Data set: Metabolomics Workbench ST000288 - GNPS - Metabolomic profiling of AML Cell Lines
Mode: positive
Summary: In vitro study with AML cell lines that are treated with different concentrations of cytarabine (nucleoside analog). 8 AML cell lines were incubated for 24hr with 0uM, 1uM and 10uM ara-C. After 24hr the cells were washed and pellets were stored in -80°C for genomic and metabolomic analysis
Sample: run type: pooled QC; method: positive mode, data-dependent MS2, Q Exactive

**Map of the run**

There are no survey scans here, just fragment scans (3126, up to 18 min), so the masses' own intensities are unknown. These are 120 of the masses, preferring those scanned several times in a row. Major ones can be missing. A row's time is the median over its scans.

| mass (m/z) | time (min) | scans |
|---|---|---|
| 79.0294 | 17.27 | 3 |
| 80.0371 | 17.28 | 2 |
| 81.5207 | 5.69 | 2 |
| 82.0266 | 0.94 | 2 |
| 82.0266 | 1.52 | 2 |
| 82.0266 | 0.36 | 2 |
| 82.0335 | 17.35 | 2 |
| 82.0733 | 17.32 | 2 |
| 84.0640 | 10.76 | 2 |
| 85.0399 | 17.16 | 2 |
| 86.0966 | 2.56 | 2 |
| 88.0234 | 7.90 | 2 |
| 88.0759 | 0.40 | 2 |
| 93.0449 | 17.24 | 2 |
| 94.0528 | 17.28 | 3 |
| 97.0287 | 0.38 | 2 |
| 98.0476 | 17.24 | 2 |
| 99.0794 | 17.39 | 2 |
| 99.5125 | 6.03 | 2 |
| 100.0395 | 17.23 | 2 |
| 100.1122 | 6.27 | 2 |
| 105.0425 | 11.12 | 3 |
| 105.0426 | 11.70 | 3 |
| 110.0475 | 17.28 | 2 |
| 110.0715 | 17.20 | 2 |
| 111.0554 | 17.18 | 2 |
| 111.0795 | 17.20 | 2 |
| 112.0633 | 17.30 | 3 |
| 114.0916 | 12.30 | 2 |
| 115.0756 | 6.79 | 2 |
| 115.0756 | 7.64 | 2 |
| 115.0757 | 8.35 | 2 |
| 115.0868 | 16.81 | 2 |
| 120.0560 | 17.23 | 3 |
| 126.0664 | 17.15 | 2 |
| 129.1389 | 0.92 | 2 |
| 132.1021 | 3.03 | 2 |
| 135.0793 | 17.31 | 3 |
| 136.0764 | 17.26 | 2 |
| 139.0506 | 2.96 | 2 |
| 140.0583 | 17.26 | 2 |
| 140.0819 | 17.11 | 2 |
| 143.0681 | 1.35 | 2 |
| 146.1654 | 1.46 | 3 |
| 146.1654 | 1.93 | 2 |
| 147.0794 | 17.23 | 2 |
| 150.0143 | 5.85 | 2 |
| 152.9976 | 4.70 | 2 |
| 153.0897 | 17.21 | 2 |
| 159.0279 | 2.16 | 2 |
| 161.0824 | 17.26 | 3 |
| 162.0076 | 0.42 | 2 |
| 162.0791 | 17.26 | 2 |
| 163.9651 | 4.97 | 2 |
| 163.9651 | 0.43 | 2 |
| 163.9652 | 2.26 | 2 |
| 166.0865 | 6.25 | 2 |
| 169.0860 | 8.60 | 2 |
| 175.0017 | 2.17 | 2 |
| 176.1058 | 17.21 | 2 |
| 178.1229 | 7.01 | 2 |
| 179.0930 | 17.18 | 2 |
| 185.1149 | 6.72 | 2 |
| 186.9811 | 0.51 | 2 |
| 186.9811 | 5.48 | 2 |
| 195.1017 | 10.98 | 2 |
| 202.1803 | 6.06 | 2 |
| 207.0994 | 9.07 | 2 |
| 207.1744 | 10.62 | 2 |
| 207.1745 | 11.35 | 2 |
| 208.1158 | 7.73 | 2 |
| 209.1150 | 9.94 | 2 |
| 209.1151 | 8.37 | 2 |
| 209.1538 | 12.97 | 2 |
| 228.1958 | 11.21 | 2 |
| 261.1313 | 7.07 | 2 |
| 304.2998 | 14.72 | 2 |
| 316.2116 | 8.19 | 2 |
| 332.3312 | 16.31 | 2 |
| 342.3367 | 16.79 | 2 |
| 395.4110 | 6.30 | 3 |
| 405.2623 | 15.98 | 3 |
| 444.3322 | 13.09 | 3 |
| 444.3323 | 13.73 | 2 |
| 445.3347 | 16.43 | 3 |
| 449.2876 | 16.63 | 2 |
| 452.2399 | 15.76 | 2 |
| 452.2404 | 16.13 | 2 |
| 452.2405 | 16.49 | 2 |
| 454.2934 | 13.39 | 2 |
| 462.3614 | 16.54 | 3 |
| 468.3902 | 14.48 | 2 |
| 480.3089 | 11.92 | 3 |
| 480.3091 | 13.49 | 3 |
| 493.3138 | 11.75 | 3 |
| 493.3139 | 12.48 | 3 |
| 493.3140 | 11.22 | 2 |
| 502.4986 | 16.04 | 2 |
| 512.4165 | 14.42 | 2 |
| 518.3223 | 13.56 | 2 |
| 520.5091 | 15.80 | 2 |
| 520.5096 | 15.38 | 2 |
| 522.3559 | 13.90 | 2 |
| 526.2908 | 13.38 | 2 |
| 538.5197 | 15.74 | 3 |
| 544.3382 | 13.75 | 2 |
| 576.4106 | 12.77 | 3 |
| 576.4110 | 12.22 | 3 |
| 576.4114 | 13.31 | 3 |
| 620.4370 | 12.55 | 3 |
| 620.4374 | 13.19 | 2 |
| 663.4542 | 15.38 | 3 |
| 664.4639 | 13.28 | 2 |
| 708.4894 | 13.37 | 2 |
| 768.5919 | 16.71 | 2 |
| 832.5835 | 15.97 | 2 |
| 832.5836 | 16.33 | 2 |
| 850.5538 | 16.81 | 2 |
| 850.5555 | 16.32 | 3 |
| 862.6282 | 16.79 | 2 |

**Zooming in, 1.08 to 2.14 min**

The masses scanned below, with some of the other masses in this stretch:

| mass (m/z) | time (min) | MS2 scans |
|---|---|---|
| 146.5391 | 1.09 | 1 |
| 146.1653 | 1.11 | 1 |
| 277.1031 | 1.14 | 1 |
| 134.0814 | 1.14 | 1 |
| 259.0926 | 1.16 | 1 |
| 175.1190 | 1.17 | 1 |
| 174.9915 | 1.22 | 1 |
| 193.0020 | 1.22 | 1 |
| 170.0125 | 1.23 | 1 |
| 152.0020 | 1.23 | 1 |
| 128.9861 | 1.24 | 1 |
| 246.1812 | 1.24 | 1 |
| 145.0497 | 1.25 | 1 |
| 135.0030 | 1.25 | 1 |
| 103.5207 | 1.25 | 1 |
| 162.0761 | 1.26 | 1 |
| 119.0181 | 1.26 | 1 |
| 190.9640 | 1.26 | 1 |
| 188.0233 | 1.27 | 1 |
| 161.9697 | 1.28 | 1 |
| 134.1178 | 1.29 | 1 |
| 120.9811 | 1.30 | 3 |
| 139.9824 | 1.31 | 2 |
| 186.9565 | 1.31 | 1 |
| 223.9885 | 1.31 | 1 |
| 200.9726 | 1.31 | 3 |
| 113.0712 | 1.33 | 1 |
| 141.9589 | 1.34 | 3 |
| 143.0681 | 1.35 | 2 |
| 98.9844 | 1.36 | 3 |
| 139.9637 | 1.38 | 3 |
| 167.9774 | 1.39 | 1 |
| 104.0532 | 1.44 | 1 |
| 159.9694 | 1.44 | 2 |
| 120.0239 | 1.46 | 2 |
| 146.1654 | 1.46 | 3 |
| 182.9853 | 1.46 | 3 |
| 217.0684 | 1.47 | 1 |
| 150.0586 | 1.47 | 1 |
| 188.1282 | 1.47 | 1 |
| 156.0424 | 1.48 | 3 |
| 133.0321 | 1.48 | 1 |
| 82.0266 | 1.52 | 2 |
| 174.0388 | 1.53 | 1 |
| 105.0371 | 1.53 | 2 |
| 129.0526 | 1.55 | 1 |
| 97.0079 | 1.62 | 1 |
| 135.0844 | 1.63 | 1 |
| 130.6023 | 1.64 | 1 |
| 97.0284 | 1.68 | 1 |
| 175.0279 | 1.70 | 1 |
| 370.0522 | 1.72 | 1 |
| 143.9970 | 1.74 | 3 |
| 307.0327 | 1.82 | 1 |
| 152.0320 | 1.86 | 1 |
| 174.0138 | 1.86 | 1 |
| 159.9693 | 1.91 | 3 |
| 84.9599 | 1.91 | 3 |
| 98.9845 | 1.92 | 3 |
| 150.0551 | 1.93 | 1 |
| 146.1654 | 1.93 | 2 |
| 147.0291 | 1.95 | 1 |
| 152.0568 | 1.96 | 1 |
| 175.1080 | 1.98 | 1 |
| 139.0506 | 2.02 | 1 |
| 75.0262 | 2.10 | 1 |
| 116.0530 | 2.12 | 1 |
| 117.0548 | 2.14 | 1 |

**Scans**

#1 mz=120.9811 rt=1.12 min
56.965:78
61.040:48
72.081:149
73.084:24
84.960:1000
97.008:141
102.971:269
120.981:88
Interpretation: Reads as inorganic or metal-containing ion.

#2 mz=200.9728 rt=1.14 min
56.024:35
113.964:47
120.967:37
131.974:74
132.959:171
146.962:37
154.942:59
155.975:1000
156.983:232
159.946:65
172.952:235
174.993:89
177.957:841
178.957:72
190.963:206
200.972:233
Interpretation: Reads as inorganic or metal-containing ion.

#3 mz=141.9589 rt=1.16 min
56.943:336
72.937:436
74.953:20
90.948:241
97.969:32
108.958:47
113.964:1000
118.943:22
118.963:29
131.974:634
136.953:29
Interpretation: Reads as inorganic or metal-containing ion.

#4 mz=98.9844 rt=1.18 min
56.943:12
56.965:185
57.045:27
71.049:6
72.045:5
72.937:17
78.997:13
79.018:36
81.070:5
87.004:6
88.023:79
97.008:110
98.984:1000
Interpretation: Tentative composition C2H4KO2+. This spectrum alone may not be enough to confirm it.

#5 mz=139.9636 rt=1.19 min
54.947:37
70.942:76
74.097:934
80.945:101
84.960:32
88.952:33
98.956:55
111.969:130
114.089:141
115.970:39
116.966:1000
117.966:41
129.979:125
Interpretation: Reads as inorganic or metal-containing ion.

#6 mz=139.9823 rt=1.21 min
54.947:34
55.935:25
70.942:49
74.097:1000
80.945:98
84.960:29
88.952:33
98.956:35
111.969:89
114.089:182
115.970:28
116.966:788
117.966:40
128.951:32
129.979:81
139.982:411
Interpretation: Reads as inorganic or metal-containing ion.

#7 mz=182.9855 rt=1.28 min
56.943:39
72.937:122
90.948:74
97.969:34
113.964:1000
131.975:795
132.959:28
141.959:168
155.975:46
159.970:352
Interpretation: Reads as inorganic or metal-containing ion.

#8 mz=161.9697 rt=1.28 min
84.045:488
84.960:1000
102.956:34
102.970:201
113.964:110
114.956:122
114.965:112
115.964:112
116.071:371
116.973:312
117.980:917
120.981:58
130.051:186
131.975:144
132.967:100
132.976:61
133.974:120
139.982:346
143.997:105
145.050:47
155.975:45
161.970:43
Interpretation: Reads as inorganic or metal-containing ion.

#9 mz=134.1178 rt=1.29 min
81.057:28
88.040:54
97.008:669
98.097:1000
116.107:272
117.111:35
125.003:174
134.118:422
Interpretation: [M+H]+ of C6H15NO2, probably Diisopropanolamine, CC(O)CNCC(C)O. Likely class: Organooxygen compounds.
Peak assignments: 98.097: C6H12N+ (loss of 2 H2O); 116.107: C6H14NO+ (loss of H2O); 134.118: C6H16NO2+ precursor
Possible structures for C6H15NO2 [M+H]+ (probability): Diisopropanolamine, CC(O)CNCC(C)O (82%); none of these (18%)

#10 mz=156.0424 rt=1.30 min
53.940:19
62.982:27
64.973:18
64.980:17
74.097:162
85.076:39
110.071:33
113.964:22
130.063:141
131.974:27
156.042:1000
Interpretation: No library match. No formula scored well. Neutral losses: C3H9NO2 to 64.980.

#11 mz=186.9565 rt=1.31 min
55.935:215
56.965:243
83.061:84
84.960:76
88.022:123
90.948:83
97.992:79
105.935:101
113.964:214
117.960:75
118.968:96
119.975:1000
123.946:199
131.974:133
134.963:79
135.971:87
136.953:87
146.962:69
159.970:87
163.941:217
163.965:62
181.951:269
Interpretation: Reads as inorganic or metal-containing ion.

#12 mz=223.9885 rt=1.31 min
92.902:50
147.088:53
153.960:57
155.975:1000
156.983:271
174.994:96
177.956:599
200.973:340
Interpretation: Reads as inorganic or metal-containing ion.

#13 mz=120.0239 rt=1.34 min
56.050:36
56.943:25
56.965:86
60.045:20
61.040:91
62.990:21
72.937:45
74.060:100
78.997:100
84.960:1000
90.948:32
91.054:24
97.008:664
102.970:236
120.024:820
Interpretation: Reads as inorganic or metal-containing ion.

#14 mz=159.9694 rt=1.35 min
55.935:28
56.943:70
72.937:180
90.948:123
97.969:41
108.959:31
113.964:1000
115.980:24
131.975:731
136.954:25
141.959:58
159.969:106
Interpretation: Reads as inorganic or metal-containing ion.

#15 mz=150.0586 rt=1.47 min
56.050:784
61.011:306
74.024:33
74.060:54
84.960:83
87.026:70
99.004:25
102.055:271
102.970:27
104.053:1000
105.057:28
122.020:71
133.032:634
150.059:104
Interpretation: Methionine, C5H11NO2S, [M+H]+, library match (level 2). SMILES CSCCC(N)C(=O)O.
Peak assignments: 56.050: C3H6N+ (loss of C2H6O2S); 61.011: C2H5S+ (loss of C3H7NO2); 74.024: C2H4NO2+ (loss of C3H8S); 74.060: C3H8NO+ (loss of C2H4OS); 87.026: C4H7S+ (loss of CH5NO2); 102.055: C4H8NO2+ (loss of CH4S); 104.053: C4H10NS+ (loss of CH2O2); 133.032: C5H9O2S+ (loss of NH3); 150.059: C5H12NO2S+ precursor

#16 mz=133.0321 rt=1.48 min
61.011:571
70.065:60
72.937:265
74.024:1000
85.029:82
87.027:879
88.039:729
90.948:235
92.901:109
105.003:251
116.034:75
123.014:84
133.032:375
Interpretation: Elutes with scan 15, and together they fit one molecule, C5H11NO2S, as [M+H]+ there and [M+H-NH3]+ here. That would make the ion C5H9O2S+.

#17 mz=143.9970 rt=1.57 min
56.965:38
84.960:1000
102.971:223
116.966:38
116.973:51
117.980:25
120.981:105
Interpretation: Reads as inorganic or metal-containing ion.

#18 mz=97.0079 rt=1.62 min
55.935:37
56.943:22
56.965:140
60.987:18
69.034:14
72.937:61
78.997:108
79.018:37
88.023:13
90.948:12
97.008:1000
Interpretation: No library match. No formula scored well. Neutral losses: H2O to 78.997, 2 H2O to 60.987.

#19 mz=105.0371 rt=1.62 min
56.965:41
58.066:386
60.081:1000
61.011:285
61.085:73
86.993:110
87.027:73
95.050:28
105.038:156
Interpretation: C4H9OS+; most likely C4H8OS as [M+H]+. No structure assigned.

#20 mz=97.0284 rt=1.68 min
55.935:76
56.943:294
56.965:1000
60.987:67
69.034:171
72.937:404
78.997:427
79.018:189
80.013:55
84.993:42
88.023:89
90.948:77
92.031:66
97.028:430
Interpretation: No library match. No formula scored well. Neutral losses: H2O to 79.018, CO to 69.034.

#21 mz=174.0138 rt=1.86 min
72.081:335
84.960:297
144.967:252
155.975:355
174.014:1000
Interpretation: Reads as inorganic or metal-containing ion.

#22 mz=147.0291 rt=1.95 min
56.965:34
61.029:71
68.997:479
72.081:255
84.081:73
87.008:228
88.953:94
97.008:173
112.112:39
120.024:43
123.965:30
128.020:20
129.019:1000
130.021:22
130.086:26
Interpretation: [M+H]+ of C5H6O5, probably Acetonedicarboxylic acid, O=C(O)CC(=O)CC(=O)O.
Peak assignments: 61.029: C2H5O2+ (loss of C3H2O3); 68.997: C3HO2+ (loss of C2H6O3); 87.008: C3H3O3+ (loss of C2H4O2); 129.019: C5H5O4+ (loss of H2O)
Possible structures for C5H6O5 [M+H]+ (probability): Acetonedicarboxylic acid, O=C(O)CC(=O)CC(=O)O (70%); none of these (30%)

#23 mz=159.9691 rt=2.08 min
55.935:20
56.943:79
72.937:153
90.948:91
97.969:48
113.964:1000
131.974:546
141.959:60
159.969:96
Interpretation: Reads as inorganic or metal-containing ion.

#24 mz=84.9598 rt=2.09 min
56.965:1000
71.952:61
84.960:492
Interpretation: Reads as inorganic or metal-containing ion. A better scan would help confirm this.

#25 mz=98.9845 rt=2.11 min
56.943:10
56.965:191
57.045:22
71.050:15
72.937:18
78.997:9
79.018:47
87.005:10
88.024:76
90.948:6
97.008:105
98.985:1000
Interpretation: Tentative composition C2H4KO2+. This spectrum alone may not be enough to confirm it.

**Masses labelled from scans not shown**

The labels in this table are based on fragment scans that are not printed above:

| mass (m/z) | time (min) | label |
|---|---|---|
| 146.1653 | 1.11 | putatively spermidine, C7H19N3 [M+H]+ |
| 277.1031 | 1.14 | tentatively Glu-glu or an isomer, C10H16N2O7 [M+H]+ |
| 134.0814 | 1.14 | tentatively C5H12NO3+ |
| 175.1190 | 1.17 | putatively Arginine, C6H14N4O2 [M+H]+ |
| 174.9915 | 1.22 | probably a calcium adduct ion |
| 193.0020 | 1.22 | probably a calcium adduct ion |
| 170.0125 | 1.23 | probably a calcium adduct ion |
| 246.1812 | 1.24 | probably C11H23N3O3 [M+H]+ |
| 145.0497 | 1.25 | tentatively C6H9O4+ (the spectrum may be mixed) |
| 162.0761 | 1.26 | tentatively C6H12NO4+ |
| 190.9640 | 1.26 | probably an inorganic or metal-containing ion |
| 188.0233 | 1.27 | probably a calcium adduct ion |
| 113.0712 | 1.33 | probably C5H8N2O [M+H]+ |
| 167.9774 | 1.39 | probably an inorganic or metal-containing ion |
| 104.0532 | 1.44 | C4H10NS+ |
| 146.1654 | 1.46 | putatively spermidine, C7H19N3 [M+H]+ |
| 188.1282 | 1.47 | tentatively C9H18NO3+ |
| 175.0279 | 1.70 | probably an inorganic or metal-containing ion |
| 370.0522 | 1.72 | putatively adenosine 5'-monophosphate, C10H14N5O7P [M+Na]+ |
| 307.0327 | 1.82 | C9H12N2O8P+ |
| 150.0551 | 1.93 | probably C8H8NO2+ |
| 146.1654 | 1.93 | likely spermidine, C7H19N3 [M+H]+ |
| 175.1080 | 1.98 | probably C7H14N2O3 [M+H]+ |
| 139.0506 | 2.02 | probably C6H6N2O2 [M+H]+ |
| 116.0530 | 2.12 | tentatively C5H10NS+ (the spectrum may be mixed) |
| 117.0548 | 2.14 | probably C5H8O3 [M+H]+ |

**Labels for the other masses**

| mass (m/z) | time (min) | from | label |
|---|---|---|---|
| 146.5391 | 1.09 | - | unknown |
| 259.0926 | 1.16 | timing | probably [M+H-H2O]+ of the molecule that gives 277.1031 (tentatively Glu-glu or an isomer) |
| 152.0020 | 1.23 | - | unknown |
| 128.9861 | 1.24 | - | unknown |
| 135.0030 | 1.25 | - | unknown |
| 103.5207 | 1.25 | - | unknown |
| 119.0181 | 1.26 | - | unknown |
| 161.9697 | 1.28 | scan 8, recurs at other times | probably an inorganic or metal-containing ion (perhaps background, or a peak's tail) |
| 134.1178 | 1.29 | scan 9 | likely Diisopropanolamine, C6H15NO2 [M+H]+, usually a lab contaminant |
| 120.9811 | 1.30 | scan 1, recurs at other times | probably an inorganic or metal-containing ion (perhaps background, or a peak's tail) |
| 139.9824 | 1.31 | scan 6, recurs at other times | probably an inorganic or metal-containing ion (perhaps background, or a peak's tail) |
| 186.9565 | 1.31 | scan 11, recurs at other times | probably an inorganic or metal-containing ion (perhaps background, or a peak's tail) |
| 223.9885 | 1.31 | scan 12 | probably an inorganic or metal-containing ion |
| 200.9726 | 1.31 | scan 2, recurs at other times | probably an inorganic or metal-containing ion (perhaps background, or a peak's tail) |
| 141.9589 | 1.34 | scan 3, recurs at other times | probably an inorganic or metal-containing ion (perhaps background, or a peak's tail) |
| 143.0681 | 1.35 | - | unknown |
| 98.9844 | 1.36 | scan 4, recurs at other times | tentatively C2H4KO2+ (perhaps background, or a peak's tail) |
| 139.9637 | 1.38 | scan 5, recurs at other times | probably an inorganic or metal-containing ion (perhaps background, or a peak's tail) |
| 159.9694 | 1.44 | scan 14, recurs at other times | probably an inorganic or metal-containing ion (perhaps background, or a peak's tail) |
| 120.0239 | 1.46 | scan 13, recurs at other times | probably an inorganic or metal-containing ion (perhaps background, or a peak's tail) |
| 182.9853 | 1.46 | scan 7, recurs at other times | probably an inorganic or metal-containing ion (perhaps background, or a peak's tail) |
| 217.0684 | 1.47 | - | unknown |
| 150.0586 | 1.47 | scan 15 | putatively Methionine, C5H11NO2S [M+H]+ |
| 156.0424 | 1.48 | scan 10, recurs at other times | unknown (perhaps background, or a peak's tail) |
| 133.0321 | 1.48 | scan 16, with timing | probably [M+H-NH3]+ of the molecule that gives 150.0586 (putatively Methionine) |
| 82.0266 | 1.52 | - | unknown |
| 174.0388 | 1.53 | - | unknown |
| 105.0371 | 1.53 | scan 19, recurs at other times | probably C4H8OS [M+H]+ (perhaps background, or a peak's tail) |
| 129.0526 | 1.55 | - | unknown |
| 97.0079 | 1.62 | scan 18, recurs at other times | unknown (perhaps background, or a peak's tail) |
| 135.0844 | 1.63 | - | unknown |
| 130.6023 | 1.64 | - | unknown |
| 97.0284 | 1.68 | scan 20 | unknown |
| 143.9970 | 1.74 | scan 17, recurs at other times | probably an inorganic or metal-containing ion (perhaps background, or a peak's tail) |
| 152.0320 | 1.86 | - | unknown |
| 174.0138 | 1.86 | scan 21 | probably an inorganic or metal-containing ion |
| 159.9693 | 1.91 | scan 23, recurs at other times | probably an inorganic or metal-containing ion (perhaps background, or a peak's tail) |
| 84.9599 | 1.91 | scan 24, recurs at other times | probably an inorganic or metal-containing ion (perhaps background, or a peak's tail) |
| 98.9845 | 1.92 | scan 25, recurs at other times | tentatively C2H4KO2+ (perhaps background, or a peak's tail) |
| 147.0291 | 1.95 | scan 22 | likely Acetonedicarboxylic acid, C5H6O5 [M+H]+ |
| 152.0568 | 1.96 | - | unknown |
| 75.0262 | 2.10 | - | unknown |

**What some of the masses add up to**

- At 1.14 min, 2 masses probably come from one molecule, tentatively Glu-glu or an isomer (C10H16N2O7): 277.1031 [M+H]+ and 259.0926 [M+H-H2O]+.
- At 1.47 min, 2 masses probably come from one molecule, putatively Methionine (C5H11NO2S): 150.0586 [M+H]+ and 133.0321 [M+H-NH3]+.